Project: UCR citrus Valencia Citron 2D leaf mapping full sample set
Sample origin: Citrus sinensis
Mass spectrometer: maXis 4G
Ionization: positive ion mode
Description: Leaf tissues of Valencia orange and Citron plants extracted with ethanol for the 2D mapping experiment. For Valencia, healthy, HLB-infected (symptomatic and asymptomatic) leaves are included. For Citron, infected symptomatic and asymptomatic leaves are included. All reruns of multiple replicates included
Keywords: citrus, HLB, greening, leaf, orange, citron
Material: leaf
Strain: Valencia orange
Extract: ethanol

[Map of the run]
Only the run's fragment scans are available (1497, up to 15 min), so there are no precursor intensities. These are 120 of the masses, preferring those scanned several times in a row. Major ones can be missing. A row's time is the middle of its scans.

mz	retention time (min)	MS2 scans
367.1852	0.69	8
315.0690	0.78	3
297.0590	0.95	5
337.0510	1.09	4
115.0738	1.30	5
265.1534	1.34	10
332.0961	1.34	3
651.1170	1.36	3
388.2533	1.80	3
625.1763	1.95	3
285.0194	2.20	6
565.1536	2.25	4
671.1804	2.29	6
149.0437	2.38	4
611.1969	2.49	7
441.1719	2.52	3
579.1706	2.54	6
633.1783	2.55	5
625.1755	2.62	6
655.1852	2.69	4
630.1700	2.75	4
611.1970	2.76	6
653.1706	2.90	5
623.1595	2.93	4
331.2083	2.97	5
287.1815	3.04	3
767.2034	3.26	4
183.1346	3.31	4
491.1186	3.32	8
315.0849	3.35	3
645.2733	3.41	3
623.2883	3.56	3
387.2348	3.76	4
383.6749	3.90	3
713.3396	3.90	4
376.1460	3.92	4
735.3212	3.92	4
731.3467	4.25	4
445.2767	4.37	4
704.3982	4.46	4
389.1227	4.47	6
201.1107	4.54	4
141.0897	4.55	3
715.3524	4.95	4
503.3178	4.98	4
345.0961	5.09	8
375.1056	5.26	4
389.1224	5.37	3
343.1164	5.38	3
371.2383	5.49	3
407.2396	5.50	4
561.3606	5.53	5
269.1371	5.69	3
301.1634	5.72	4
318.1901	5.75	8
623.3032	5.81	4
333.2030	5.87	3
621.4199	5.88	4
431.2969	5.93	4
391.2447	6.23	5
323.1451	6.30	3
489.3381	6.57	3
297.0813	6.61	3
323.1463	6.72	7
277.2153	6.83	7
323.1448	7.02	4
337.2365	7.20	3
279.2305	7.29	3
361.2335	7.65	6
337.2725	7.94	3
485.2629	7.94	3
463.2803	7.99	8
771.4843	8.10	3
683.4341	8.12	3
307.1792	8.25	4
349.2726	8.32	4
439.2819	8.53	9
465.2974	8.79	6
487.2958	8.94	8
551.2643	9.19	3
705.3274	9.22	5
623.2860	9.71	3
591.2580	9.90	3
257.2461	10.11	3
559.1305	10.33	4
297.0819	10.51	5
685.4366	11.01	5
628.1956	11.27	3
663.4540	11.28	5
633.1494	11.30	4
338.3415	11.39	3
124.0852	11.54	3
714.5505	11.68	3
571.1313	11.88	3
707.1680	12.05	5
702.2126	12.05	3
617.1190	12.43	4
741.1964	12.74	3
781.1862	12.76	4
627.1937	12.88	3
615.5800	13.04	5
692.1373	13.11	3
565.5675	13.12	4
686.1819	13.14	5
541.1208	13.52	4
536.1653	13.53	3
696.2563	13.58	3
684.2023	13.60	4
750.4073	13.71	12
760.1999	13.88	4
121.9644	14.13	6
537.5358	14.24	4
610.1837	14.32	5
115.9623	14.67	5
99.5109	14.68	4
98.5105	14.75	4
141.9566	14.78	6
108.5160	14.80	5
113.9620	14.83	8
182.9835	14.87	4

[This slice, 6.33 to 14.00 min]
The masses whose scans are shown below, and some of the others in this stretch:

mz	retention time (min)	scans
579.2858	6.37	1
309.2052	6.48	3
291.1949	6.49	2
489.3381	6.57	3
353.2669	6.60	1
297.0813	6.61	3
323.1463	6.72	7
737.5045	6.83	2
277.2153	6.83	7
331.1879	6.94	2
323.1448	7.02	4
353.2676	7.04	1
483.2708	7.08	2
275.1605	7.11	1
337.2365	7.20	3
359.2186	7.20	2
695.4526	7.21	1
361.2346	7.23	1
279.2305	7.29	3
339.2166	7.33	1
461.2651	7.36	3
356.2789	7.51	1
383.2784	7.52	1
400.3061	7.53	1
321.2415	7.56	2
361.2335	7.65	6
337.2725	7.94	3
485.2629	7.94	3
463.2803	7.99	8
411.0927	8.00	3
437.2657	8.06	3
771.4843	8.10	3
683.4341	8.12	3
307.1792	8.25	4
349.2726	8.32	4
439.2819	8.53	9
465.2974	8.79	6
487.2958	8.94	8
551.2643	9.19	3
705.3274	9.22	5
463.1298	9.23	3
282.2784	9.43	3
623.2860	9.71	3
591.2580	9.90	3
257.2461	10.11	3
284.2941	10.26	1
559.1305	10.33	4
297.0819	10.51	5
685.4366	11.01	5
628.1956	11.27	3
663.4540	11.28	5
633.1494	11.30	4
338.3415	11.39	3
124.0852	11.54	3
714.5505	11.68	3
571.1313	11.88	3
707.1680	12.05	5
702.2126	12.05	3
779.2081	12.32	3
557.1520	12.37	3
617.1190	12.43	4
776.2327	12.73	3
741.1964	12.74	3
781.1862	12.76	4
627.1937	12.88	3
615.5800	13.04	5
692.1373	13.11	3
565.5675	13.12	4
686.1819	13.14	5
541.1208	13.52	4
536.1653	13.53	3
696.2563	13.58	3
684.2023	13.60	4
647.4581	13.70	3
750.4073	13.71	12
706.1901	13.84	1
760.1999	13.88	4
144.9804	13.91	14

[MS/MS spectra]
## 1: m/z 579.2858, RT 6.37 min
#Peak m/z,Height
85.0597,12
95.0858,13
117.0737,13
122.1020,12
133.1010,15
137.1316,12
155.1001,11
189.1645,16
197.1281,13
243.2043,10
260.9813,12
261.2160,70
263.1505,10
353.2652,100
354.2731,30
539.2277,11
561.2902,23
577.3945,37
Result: Tentative composition C27H47O11S+. This scan alone may not settle the call.

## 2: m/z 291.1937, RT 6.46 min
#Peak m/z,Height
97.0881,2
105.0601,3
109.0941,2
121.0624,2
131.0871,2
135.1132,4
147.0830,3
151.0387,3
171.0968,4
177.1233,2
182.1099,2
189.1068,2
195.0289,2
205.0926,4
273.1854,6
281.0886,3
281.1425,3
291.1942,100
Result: Tentative composition C18H27O3+. This scan alone may not settle the call.

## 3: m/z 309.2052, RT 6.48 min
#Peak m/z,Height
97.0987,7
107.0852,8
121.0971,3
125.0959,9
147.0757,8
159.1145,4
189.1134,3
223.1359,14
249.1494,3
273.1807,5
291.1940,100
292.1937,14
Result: Tentative composition C18H29O4+. (p = 0.55).
Peak formulas, by exact mass: 291.1940 C18H27O3+ | 125.0959 C8H13O+ | 107.0852 C8H11+

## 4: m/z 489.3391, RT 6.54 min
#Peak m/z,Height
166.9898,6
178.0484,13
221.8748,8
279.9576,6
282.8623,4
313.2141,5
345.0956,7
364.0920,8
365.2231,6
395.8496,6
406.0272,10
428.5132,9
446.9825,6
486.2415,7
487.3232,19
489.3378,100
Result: Tentative composition C24H50NaO8+. This ion alone may not settle the call.

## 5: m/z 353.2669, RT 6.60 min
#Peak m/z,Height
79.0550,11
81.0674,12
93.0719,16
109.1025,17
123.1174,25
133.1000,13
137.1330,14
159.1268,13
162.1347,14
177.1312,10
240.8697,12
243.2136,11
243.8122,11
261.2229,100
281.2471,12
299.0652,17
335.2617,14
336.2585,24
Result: Tentative composition C21H37O4+.

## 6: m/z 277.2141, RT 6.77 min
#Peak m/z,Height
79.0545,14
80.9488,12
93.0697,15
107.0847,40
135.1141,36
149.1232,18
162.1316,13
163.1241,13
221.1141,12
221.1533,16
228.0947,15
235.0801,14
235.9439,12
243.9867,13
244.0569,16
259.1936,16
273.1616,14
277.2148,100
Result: Ion formula C18H29O2+; adduct and structure open. This scan alone may not settle the call. Much of the strong signal is not assigned to this ion.

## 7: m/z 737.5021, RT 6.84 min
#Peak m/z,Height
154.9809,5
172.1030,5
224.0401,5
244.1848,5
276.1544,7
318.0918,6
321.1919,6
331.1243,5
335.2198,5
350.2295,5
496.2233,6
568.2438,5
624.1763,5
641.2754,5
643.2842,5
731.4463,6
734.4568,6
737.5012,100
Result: Ion formula C36H74NaO13+; adduct and structure open. This ion alone may not settle the call.

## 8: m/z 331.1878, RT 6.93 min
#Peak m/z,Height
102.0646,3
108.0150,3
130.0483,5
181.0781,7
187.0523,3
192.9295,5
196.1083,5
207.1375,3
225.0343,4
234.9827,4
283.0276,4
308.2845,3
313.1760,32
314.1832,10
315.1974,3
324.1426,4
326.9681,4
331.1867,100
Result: Tentative composition C18H28NaO4+. (p = 0.55).
Peak formulas, by exact mass: 331.1867 C18H28NaO4+ (precursor) | 313.1760 C18H26NaO3+ | 207.1375 C13H19O2+

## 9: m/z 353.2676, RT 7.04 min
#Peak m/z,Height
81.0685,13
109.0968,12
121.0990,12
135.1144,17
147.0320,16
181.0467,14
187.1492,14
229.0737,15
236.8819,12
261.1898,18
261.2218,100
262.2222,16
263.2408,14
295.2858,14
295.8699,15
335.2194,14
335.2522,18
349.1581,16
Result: Ion formula C21H37O4+; adduct and structure open. Much of the strong signal is not assigned to this ion.

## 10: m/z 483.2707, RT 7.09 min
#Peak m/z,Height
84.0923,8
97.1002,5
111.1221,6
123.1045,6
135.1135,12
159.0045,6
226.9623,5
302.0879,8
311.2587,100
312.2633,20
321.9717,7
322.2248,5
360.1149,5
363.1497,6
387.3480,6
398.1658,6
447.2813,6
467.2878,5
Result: C22H44O9P+; most likely C22H43O9P as [M+H]+. No structure assigned. (p = 0.91). Likely class: Glycerophospholipids. This scan alone may not settle the call.
Peak formulas, by exact mass: 311.2587 C19H35O3+ | 159.0045 C2H8O6P+ | 97.1002 C7H13+

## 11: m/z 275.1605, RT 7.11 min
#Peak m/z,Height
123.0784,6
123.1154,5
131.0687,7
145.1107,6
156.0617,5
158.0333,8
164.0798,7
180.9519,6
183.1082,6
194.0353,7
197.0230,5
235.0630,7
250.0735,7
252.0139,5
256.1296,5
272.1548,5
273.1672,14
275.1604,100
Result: Tentative composition C15H24NaO3+. This ion alone may not settle the call.

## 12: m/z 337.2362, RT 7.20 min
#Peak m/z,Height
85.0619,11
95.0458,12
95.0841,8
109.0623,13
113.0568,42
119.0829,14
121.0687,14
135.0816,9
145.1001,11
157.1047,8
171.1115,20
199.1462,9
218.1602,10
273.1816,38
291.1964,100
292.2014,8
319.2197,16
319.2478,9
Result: C20H33O4+; most likely C20H32O4 as [M+H]+. No structure assigned. Much of the strong signal is not assigned to this ion.

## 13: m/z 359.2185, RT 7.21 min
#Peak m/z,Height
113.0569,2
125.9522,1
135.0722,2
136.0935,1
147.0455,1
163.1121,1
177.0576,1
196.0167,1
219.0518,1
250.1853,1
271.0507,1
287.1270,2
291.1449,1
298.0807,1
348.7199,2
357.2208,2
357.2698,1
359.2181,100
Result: Comes out with scan 12, and together they fit one molecule, C20H32O4, as [M+H]+ there and [M+Na]+ here. So this ion is probably C20H32NaO4+.

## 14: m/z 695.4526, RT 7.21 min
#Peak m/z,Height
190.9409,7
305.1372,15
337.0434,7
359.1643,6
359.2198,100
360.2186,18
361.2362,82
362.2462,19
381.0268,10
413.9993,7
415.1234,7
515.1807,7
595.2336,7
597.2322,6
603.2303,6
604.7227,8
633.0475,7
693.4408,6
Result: Comes out with scan 12, and the two masses fit one molecule, C20H32O4, as [M+H]+ there and [2M+Na]+ here. So this ion is probably C40H64NaO8+.

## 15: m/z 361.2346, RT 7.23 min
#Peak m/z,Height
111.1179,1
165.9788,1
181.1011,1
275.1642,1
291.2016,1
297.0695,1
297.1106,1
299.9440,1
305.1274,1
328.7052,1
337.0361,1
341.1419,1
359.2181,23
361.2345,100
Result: Tentative composition C20H34NaO4+.

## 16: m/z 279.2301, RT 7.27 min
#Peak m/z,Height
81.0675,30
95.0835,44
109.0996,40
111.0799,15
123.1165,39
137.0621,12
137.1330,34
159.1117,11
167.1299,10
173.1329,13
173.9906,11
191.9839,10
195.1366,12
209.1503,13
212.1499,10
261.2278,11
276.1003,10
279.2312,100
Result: Tentative composition C18H31O2+.

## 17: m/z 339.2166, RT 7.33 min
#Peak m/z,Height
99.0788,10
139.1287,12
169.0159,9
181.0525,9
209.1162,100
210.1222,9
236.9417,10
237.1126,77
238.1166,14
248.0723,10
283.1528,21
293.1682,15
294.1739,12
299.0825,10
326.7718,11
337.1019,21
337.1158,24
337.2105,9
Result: Tentative composition C19H31O5+. (p = 0.66).
Peak formulas, by exact mass: 283.1528 C15H23O5+ | 237.1126 C13H17O4+ | 209.1162 C12H17O3+ | 99.0788 C6H11O+

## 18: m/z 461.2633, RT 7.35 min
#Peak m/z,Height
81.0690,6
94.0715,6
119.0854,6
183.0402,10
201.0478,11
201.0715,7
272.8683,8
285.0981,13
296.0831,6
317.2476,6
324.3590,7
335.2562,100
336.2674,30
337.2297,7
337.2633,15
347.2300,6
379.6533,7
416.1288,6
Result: Tentative composition C23H42O7P+. This scan alone may not settle the call. (p = 0.73).
Peak formulas, by exact mass: 335.2562 C21H35O3+ | 317.2476 C21H33O2+ | 183.0402 C5H12O5P+ | 119.0854 C9H11+ | 81.0690 C6H9+
Candidates for C23H41O7P [M+H]+, with the chance of each: CCC=CCC=CCC=CCCCCCCCC(=O)OCC(O)COP(=O)(O)OCC (0.24) | CCCCCC=CCC=CCC=CCCCCC(=O)OCC(O)COP(=O)(O)OCC (0.11) | something else (0.65)

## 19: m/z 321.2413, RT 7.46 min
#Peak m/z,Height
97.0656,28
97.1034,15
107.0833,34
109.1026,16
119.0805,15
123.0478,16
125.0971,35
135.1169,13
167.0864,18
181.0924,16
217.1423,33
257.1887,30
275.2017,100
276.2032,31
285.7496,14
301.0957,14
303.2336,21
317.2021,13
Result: C20H33O3+; most likely C20H32O3 as [M+H]+. No structure assigned.

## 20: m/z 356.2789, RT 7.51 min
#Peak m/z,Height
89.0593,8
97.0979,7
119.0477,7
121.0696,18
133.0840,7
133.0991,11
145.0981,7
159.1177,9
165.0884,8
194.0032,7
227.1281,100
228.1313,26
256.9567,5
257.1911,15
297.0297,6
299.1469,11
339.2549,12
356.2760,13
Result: Tentative composition C20H38NO4+. (p = 0.86).
Peak formulas, by exact mass: 356.2760 C20H38NO4+ (precursor) | 339.2549 C20H35O4+ | 257.1911 C18H25O+ | 227.1281 C12H19O4+ | 159.1177 C12H15+ | 119.0477 C8H7O+

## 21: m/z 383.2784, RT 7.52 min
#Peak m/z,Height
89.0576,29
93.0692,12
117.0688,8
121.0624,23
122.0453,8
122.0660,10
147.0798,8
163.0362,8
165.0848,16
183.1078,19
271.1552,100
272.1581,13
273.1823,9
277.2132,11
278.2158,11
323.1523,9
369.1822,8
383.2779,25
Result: Tentative composition C22H39O5+. (p = 0.84).
Peak formulas, by exact mass: 383.2779 C22H39O5+ (precursor) | 277.2132 C18H29O2+ | 271.1552 C14H23O5+ | 147.0798 C10H11O+ | 117.0688 C9H9+ | 93.0692 C7H9+

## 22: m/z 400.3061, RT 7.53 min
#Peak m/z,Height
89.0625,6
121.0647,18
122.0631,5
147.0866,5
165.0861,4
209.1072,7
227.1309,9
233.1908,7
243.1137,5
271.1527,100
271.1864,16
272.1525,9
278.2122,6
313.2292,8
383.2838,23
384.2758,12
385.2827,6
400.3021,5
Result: [M+NH4]+ of C22H38O5; best candidate, uncertain: Triton X-45(n=4), CC(C)(C)CC(C)(C)c1ccc(OCCOCCOCCOCCO)cc1. (p = 0.65). Likely class: Benzene and substituted derivatives. This scan alone may not settle the call.
Peak formulas, by exact mass: 400.3021 C22H42NO5+ (precursor) | 384.2758 C21H38NO5+ | 271.1527 C14H23O5+ | 121.0647 C8H9O+
Candidates for C22H38O5 [M+NH4]+, with the chance of each: Triton X-45(n=4), CC(C)(C)CC(C)(C)c1ccc(OCCOCCOCCOCCO)cc1 (0.65) | something else (0.35)

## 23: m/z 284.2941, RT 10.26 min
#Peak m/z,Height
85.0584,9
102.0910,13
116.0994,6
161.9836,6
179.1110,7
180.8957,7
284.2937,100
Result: C18H38NO+; most likely C18H37NO as [M+H]+. No structure assigned.

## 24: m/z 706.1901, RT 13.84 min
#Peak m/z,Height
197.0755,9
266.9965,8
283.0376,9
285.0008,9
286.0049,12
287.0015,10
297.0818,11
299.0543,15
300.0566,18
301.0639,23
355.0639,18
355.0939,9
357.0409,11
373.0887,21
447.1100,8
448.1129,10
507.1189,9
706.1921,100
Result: Tentative formulas, best first: C39H32NO12+, score 0.11. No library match.

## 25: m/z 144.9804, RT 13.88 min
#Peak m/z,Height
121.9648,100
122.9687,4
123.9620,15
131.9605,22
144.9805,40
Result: Reads as inorganic or metal-containing ion. (p = 0.80)

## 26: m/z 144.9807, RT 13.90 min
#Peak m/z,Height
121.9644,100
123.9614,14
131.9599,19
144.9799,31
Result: Reads as inorganic or metal-containing ion. (p = 0.80)

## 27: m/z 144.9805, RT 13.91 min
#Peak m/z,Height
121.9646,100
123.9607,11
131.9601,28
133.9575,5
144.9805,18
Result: Reads as inorganic or metal-containing ion. (p = 0.80)

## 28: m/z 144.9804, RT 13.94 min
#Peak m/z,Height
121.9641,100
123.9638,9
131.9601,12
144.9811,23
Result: Reads as inorganic or metal-containing ion. (p = 0.80)

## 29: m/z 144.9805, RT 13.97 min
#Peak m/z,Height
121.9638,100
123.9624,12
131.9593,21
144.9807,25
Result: Reads as inorganic or metal-containing ion. This scan alone may not settle the call. (p = 0.73)

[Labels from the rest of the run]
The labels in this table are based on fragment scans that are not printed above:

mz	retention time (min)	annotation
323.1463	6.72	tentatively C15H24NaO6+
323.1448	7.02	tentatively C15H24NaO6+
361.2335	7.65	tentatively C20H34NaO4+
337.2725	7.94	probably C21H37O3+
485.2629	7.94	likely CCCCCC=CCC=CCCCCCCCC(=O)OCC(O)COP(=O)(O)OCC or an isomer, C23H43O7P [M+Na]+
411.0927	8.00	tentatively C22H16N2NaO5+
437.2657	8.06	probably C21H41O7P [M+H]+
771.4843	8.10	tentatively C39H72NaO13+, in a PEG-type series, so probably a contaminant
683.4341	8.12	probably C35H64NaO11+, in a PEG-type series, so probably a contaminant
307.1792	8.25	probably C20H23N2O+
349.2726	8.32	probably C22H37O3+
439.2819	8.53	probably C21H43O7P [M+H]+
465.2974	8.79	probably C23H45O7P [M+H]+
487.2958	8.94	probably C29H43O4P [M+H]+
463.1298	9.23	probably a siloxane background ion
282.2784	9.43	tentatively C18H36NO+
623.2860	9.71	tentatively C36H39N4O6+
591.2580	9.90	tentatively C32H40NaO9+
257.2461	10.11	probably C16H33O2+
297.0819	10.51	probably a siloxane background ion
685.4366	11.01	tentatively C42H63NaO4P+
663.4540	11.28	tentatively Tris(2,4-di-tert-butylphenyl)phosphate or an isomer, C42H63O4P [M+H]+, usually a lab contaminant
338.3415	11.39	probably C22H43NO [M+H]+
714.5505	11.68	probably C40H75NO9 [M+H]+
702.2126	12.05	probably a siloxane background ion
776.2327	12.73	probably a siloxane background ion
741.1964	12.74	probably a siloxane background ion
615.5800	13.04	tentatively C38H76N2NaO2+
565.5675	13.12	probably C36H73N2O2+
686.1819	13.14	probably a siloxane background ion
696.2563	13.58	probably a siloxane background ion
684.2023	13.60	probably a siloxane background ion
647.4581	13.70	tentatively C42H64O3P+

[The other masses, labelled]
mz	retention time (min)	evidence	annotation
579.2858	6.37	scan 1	tentatively C27H47O11S+
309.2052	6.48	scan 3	tentatively C18H29O4+
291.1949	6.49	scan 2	tentatively C18H27O3+
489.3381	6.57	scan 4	tentatively C24H50NaO8+
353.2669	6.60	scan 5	tentatively C21H37O4+
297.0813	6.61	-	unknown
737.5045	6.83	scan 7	probably C36H74NaO13+
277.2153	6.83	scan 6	probably C18H29O2+ (the spectrum may be mixed)
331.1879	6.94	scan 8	tentatively C18H28NaO4+
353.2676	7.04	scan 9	probably C21H37O4+ (the spectrum may be mixed)
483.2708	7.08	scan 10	probably C22H43O9P [M+H]+
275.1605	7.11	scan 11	tentatively C15H24NaO3+
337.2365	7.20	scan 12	probably C20H32O4 [M+H]+ (the spectrum may be mixed)
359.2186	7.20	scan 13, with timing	probably [M+Na]+ of the molecule that gives 337.2365 (C20H32O4)
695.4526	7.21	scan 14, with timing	probably [2M+Na]+ of the molecule that gives 337.2365 (C20H32O4)
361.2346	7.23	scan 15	tentatively C20H34NaO4+
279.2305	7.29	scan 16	tentatively C18H31O2+
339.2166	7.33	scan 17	tentatively C19H31O5+
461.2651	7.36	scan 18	tentatively C23H42O7P+
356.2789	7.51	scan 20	tentatively C20H38NO4+
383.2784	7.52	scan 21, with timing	probably [M+H]+ of the molecule that gives 400.3061 (tentatively Triton X-45(n=4)), usually a lab contaminant
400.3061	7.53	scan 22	tentatively Triton X-45(n=4), C22H38O5 [M+NH4]+, usually a lab contaminant
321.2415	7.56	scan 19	probably C20H32O3 [M+H]+
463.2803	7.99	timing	probably [M+H]+ of the molecule that gives 485.2629 (likely CCCCCC=CCC=CCCCCCCCC(=O)OCC(O)COP(=O)(O)OCC or an isomer)
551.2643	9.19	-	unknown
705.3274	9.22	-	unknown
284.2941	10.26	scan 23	probably C18H37NO [M+H]+
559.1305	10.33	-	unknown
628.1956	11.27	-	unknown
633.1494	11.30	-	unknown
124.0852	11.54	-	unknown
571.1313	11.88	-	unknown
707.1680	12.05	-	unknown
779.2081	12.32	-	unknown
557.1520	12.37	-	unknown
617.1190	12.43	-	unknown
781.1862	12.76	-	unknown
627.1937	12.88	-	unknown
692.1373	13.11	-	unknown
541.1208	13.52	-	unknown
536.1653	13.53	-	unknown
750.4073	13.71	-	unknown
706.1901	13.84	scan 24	unknown
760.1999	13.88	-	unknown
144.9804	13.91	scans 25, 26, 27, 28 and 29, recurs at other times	probably an inorganic or metal-containing ion (perhaps background, or a peak's tail)

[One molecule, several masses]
- At 7.20 min, 3 masses probably come from one molecule, C20H32O4: 337.2365 [M+H]+, 359.2186 [M+Na]+ and 695.4526 [2M+Na]+.
- At 7.53 min, 2 masses probably come from one molecule, tentatively Triton X-45(n=4) (C22H38O5), usually a lab contaminant: 400.3061 [M+NH4]+ and 383.2784 [M+H]+.
- At 7.94 min, 2 masses probably come from one molecule, likely CCCCCC=CCC=CCCCCCCCC(=O)OCC(O)COP(=O)(O)OCC or an isomer (C23H43O7P): 485.2629 [M+Na]+ and 463.2803 [M+H]+.